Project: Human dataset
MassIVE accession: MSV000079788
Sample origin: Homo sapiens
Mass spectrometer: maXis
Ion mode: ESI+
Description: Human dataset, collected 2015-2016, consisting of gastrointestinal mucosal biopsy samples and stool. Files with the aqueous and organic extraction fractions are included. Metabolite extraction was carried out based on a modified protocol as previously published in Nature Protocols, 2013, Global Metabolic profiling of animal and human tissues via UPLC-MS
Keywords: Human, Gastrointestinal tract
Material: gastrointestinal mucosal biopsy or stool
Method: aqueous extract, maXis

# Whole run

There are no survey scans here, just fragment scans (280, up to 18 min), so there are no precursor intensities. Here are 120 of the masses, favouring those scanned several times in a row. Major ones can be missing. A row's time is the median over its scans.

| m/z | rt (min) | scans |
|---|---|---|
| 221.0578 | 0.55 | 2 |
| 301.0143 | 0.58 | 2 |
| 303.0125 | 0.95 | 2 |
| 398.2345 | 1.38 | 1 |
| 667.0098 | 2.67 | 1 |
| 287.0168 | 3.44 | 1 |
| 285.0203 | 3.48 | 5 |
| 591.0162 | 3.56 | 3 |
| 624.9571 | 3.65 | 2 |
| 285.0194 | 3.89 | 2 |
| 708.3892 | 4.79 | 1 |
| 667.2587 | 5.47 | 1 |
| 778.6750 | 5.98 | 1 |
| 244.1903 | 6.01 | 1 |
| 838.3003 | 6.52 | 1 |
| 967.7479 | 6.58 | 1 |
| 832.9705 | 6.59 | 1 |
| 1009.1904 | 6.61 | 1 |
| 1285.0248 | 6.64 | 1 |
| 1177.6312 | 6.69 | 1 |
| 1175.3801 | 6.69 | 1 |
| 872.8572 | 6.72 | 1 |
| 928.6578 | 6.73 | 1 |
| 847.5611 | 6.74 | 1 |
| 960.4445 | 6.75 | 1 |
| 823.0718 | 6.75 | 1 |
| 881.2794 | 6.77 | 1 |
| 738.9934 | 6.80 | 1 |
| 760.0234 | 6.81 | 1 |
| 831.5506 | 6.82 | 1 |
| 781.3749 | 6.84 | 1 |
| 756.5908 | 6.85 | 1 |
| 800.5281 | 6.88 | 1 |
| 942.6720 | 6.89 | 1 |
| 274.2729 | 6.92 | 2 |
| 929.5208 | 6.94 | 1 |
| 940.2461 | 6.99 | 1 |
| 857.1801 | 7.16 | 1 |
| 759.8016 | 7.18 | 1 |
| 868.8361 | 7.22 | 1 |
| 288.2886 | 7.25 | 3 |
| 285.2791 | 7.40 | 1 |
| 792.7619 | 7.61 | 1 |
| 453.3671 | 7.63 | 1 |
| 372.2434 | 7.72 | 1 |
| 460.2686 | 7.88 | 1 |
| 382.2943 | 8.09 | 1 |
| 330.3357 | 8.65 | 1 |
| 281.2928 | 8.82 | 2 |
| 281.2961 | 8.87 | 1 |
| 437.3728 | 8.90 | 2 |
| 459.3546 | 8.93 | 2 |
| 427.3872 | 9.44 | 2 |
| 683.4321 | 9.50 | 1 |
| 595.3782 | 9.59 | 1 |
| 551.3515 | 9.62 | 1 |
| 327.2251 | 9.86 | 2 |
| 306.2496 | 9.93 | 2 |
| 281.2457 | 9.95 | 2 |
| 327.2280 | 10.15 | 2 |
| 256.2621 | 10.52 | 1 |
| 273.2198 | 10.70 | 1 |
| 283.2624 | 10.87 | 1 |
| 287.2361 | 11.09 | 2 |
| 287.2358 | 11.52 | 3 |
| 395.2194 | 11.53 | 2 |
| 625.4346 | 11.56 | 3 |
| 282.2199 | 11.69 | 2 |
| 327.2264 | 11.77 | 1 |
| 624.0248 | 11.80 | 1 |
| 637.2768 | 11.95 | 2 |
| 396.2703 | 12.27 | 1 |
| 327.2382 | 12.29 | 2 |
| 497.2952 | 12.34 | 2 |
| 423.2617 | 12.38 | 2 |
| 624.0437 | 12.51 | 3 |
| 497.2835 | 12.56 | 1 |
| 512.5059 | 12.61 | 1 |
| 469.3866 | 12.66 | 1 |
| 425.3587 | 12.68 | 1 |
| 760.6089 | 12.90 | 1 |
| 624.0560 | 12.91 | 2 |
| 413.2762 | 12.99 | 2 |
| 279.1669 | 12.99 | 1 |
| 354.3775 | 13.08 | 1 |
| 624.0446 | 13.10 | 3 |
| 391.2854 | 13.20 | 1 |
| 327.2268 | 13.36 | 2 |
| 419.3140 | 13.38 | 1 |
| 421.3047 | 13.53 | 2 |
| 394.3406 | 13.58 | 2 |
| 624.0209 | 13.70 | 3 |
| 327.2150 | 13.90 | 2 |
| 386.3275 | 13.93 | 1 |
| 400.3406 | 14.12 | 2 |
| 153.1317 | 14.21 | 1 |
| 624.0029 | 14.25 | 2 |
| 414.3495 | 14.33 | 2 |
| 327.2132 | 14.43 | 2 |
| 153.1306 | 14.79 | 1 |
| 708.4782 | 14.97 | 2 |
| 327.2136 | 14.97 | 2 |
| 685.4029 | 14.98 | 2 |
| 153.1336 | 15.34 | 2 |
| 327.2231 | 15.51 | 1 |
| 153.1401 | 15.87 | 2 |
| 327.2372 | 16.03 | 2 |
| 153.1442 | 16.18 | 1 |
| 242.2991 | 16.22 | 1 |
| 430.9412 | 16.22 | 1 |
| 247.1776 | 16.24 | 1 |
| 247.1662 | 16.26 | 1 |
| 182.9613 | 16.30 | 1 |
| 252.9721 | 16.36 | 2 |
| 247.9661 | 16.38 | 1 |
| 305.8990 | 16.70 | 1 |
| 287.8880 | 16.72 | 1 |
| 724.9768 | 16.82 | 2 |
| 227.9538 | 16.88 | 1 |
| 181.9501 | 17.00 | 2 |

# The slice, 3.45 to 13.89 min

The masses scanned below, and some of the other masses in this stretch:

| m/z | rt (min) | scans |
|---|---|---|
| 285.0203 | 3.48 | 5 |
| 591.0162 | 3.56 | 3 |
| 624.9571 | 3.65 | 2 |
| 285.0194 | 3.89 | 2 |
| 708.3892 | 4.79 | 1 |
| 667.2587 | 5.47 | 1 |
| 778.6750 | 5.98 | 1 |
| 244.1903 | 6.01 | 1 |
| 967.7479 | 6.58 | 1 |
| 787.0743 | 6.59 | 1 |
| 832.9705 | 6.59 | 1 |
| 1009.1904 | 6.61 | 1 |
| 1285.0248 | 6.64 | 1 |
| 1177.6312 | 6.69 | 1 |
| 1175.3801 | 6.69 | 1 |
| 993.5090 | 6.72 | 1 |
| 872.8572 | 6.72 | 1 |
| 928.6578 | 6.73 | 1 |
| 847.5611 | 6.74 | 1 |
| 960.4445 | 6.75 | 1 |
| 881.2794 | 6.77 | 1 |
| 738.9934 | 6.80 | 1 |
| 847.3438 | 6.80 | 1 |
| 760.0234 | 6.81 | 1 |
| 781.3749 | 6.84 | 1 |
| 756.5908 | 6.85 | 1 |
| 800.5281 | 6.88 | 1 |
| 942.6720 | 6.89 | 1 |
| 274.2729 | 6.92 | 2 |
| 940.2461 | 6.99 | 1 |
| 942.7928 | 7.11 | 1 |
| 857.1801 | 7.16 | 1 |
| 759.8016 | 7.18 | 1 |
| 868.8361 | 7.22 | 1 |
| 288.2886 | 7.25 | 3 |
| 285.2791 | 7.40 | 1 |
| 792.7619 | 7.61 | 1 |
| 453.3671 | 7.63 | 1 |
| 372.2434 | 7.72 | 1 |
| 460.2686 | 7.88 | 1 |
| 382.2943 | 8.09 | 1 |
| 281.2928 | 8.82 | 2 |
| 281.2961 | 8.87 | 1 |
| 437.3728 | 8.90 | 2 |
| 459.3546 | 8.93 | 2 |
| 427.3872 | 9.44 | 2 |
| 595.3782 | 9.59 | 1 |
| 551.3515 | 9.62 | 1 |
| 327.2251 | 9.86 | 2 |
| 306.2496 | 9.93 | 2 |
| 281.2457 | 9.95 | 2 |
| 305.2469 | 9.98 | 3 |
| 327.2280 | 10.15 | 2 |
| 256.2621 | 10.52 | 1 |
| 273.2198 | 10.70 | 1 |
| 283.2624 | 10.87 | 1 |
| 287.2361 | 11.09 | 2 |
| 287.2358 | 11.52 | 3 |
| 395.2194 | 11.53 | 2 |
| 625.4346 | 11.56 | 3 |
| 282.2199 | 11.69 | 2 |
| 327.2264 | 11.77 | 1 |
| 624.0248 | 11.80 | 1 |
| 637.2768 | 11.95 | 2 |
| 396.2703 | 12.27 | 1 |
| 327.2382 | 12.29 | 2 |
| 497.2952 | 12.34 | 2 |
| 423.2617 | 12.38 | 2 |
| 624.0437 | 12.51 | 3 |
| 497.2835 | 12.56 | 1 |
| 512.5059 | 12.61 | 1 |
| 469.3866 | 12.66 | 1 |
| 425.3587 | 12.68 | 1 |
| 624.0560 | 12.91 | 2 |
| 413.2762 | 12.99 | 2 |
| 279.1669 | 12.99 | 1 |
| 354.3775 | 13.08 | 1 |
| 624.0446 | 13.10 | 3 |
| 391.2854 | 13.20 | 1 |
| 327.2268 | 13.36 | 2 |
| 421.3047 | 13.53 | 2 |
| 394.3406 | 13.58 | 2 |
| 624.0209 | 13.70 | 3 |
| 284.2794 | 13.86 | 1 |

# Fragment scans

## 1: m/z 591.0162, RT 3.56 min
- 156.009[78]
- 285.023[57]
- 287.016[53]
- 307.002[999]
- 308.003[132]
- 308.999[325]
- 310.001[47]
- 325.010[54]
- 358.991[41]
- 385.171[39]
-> The ion is C20H18Cl2N8NaO4S2+. Confidence 0.97. Likely class: Benzene and substituted derivatives.

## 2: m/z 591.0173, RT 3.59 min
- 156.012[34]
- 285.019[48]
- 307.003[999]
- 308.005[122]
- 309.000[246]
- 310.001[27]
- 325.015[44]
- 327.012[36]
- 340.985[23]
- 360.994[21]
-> The ion is C20H18Cl2N8NaO4S2+. Confidence 0.97.

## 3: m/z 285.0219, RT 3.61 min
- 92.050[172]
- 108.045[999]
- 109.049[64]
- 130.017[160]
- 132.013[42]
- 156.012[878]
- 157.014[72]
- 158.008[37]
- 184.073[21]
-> Sulfachloropyridazine, Nc1ccc(S(=O)(=O)Nc2ccc(Cl)nn2)cc1 or a close isomer (C10H9ClN4O2S, [M+H]+). Confidence 0.90. Likely class: Benzene and substituted derivatives.
Peaks:
- m/z 92.050 C6H6N+
- m/z 108.045 C6H6NO+
- m/z 130.017 C4H5ClN3+
- m/z 156.012 C6H6NO2S+
Possible structures for C10H9ClN4O2S [M+H]+ (probability):
- Sulfachloropyridazine, Nc1ccc(S(=O)(=O)Nc2ccc(Cl)nn2)cc1: 42%
- Sulfaclozine, Nc1ccc(S(=O)(=O)Nc2cncc(Cl)n2)cc1: 6%
- none of these: 52%

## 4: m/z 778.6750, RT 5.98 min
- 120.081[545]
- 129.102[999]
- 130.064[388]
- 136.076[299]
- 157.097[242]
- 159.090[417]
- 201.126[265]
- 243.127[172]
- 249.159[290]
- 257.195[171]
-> By mass alone: 120.081 C8H10N+.

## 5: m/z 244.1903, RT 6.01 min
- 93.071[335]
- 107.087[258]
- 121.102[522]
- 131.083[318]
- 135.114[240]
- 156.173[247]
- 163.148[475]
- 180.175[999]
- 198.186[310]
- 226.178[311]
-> Ion C13H26NO3+, likely [M+H]+ of C13H25NO3; structure open. Confidence 0.94. Likely class: Fatty Acyls.
Peaks:
- m/z 121.102 C9H13+
- m/z 156.173 C10H22N+
- m/z 163.148 C12H19+
- m/z 180.175 C12H22N+
- m/z 198.186 C12H24NO+
- m/z 226.178 C13H24NO2+
Possible structures for C13H25NO3 [M+H]+ (probability):
- 13-amino-13-oxotridecanoic acid, NC(=O)CCCCCCCCCCCC(=O)O (in silico): 18%
- 12-(methylamino)-12-oxododecanoic acid, CNC(=O)CCCCCCCCCCC(=O)O: 3%
- none of these: 79%

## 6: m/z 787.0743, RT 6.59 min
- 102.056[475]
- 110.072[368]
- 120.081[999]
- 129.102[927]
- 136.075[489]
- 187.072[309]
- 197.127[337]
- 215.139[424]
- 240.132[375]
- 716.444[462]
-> By mass alone: 120.081 C8H10N+, 102.056 C4H8NO2+.

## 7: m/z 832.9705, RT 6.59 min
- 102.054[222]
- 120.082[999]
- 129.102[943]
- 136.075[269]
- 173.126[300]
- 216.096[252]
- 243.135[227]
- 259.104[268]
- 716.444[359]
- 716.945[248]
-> By mass alone: 120.082 C8H10N+, 102.054 C4H8NO2+.

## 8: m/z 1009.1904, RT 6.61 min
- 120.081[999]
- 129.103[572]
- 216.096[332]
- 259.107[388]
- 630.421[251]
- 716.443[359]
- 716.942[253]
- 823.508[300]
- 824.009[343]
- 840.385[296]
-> By mass alone: 129.103 C6H13N2O+, 120.081 C8H10N+.

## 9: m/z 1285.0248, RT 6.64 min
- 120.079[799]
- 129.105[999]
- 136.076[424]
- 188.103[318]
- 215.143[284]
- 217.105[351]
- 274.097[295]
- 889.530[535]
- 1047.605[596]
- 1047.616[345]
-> By mass alone: 136.076 C8H10NO+.

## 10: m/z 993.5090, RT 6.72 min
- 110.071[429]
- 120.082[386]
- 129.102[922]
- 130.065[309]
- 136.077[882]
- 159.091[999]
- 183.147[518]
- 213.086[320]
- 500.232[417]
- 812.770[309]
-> By mass alone: 136.077 C8H10NO+, 130.065 C9H8N+.

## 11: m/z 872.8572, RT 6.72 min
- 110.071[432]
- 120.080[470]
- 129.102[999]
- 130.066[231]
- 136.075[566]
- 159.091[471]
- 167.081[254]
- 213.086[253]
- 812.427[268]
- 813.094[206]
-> By mass alone: 130.066 C9H8N+.

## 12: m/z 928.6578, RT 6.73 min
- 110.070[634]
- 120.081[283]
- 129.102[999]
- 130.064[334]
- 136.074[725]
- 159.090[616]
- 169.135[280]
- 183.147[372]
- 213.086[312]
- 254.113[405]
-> By mass alone: 120.081 C8H10N+.

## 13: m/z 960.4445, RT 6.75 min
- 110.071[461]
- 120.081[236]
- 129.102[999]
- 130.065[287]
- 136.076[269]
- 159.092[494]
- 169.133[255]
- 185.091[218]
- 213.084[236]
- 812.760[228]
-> By mass alone: 130.065 C9H8N+, 120.081 C8H10N+.

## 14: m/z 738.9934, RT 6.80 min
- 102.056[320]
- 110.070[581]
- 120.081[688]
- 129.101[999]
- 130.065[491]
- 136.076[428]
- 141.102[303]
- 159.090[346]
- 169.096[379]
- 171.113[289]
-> By mass alone: 136.076 C8H10NO+, 130.065 C9H8N+, 120.081 C8H10N+, 102.056 C4H8NO2+.

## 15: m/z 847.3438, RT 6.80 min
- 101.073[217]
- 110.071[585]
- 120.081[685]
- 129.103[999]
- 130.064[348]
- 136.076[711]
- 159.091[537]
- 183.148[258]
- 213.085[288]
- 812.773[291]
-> By mass alone: 120.081 C8H10N+.

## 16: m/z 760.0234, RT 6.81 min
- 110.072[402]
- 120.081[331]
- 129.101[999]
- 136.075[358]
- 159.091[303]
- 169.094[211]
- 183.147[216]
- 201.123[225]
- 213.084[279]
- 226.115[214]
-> By mass alone: 120.081 C8H10N+.

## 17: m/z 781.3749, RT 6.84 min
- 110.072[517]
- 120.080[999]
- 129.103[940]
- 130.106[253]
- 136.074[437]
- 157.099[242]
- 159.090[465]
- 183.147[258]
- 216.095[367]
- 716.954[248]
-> By mass alone: 129.103 C6H13N2O+, 120.080 C8H10N+.

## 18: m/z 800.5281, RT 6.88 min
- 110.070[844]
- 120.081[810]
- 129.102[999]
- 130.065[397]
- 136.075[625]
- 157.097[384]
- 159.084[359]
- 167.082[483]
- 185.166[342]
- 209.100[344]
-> By mass alone: 130.065 C9H8N+, 120.081 C8H10N+.

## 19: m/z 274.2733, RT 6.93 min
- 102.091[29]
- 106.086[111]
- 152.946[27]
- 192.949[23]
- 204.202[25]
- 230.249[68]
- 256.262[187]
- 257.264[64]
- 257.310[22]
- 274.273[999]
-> The ion is C16H36NO2+. Confidence 0.92.
Peaks:
- m/z 102.091 C5H12NO+
- m/z 106.086 C4H12NO2+
- m/z 230.249 C14H32NO+
- m/z 256.262 C16H34NO+
- m/z 274.273 C16H36NO2+ (precursor)
Possible structures (probability):
- Palmitic acid, CCCCCCCCCCCCCCCC(=O)O as [M+NH4]+: 21%
- Lauryldiethanolamine, CCCCCCCCCCCCN(CCO)CCO as [M+H]+: 8%
- none of these: 71%

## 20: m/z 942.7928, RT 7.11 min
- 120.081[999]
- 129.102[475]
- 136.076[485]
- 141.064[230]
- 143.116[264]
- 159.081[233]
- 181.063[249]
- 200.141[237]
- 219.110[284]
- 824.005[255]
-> By mass alone: 136.076 C8H10NO+, 120.081 C8H10N+.

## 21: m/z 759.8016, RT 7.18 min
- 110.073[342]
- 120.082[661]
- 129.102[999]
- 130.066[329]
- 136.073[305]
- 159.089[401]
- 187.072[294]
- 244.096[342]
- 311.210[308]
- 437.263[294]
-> No annotation.

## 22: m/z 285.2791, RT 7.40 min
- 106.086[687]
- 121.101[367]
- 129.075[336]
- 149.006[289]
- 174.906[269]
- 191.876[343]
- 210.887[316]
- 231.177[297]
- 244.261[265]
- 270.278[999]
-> No confident match or formula.

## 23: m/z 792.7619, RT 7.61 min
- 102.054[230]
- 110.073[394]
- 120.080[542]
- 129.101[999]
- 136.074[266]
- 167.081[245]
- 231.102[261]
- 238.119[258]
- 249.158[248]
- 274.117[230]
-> By mass alone: 120.080 C8H10N+, 102.054 C4H8NO2+.

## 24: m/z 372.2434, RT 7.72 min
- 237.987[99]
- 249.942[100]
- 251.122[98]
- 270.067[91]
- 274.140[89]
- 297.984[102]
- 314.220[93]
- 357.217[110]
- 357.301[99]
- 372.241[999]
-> Tentative composition C25H30N3+. This scan alone may not settle the call.

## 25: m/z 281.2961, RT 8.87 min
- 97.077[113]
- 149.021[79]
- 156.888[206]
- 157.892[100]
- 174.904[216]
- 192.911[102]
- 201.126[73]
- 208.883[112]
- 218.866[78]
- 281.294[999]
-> By mass alone: 97.077 C5H9N2+.

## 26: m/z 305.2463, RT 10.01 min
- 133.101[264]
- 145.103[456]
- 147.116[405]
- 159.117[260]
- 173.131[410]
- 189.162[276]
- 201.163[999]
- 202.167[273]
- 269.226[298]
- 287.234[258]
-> The ion is C20H33O2+. Confidence 1.00.
Peaks:
- m/z 133.101 C10H13+
- m/z 147.116 C11H15+
- m/z 159.117 C12H15+
- m/z 173.131 C13H17+
- m/z 189.162 C14H21+
- m/z 201.163 C15H21+
- m/z 269.226 C20H29+
- m/z 287.234 C20H31O+

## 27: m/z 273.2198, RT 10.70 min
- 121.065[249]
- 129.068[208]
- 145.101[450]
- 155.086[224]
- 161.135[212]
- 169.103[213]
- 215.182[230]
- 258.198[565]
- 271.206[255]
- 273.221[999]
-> Tentative composition C19H29O+.

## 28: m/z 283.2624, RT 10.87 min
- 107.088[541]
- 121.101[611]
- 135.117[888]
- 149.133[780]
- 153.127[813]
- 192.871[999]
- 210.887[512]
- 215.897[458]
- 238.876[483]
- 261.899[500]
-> Tentative composition C18H35O2+. Much of the strong signal is not assigned to this ion.

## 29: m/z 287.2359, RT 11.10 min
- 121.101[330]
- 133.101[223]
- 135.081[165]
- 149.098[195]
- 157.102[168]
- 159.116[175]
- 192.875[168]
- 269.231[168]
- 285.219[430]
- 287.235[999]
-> The ion is C20H31O+.

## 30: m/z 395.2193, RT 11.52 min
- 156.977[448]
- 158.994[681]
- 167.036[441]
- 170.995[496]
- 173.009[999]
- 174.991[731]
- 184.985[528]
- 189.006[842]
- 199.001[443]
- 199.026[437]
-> Reads as metal adduct ion. This scan alone may not settle the call. Confidence 0.62.

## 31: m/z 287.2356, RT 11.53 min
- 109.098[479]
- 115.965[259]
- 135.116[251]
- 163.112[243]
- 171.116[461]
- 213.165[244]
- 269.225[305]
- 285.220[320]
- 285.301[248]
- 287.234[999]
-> The ion is C20H31O+.

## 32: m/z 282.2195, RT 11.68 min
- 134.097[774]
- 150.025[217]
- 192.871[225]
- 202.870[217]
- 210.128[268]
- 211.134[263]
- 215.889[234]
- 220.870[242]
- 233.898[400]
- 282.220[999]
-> Tentative composition C20H28N+. This scan alone may not settle the call. Much of the strong signal is not assigned to this ion.

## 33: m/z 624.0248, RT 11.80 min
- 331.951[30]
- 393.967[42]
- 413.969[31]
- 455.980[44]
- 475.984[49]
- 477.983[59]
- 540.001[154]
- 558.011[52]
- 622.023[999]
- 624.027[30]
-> Reads as inorganic or metal-containing ion. Confidence 0.80.

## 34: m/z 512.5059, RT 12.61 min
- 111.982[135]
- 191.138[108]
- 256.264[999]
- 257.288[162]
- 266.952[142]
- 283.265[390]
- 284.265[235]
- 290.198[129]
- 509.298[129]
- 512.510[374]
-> Tentative composition C32H66NO3+. This scan alone may not settle the call.

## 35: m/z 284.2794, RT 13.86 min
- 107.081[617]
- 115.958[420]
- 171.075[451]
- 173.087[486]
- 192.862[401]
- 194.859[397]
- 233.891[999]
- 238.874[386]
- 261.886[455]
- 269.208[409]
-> No annotation.

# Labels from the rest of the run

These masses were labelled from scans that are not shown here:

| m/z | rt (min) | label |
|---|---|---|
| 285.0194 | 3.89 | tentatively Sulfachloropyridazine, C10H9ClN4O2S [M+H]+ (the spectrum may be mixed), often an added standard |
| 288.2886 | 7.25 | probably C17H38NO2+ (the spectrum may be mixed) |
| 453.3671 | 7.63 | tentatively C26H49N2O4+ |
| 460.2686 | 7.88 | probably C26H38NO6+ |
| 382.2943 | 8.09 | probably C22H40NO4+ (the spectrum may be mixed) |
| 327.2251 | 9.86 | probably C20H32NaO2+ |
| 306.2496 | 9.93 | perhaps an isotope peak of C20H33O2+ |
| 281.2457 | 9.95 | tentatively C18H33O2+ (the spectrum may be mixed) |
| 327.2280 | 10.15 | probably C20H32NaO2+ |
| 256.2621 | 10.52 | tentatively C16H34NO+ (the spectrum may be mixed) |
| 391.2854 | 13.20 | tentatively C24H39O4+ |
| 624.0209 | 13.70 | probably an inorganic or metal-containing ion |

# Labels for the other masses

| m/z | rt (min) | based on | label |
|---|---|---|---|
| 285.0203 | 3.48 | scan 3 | Sulfachloropyridazine or an isomer, C10H9ClN4O2S [M+H]+, often an added standard |
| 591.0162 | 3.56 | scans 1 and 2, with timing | probably [2M+Na]+ of the molecule that gives 285.0203 (Sulfachloropyridazine or an isomer), often an added standard |
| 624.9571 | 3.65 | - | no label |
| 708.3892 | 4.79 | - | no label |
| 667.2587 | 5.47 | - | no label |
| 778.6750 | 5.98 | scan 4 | no label |
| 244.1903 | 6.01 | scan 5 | probably C13H25NO3 [M+H]+ |
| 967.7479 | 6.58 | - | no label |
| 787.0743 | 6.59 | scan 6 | no label |
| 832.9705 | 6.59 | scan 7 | no label |
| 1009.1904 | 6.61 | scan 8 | no label |
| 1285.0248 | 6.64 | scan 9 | no label |
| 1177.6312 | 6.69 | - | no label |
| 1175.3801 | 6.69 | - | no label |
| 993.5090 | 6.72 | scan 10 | no label |
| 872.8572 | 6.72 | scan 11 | no label |
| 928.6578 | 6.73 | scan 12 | no label |
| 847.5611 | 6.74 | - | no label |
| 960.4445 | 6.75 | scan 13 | no label |
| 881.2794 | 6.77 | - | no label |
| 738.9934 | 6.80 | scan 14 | no label |
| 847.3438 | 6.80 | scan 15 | no label |
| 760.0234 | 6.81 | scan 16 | no label |
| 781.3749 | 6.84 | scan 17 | no label |
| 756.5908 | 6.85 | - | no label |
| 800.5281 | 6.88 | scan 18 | no label |
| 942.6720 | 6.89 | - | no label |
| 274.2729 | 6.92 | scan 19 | C16H36NO2+ |
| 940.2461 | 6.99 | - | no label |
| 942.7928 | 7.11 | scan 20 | no label |
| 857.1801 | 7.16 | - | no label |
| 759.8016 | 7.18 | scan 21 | no label |
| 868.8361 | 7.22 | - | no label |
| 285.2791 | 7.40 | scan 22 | no label |
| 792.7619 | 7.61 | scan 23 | no label |
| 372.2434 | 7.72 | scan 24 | tentatively C25H30N3+ |
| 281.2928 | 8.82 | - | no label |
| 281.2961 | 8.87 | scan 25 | no label |
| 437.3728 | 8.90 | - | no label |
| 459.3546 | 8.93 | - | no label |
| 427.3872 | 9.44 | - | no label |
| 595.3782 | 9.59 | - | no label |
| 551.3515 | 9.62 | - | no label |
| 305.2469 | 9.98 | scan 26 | C20H33O2+ |
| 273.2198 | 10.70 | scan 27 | tentatively C19H29O+ |
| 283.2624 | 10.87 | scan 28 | tentatively C18H35O2+ (the spectrum may be mixed) |
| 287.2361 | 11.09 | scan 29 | probably C20H31O+ |
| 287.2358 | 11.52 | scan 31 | probably C20H31O+ |
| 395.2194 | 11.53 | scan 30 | probably a metal adduct ion |
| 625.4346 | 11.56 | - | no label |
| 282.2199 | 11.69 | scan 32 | tentatively C20H28N+ (the spectrum may be mixed) |
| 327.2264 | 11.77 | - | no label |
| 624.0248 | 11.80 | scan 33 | probably an inorganic or metal-containing ion |
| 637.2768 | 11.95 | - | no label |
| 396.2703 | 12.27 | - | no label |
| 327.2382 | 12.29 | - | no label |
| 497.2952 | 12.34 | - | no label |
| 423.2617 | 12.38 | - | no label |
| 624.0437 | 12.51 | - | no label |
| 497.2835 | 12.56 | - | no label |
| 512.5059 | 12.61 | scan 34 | tentatively C32H66NO3+ |
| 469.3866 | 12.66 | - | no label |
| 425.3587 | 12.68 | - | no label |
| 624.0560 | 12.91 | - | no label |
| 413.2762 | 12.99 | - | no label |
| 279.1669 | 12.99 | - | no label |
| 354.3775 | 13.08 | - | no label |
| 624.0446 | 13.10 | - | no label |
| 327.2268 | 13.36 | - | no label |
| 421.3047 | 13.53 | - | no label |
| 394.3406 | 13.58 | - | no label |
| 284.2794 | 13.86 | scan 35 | no label |

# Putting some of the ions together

- At 3.48 min, 2 masses probably come from one molecule, Sulfachloropyridazine or an isomer (C10H9ClN4O2S), often an added standard: 285.0203 [M+H]+ and 591.0162 [2M+Na]+.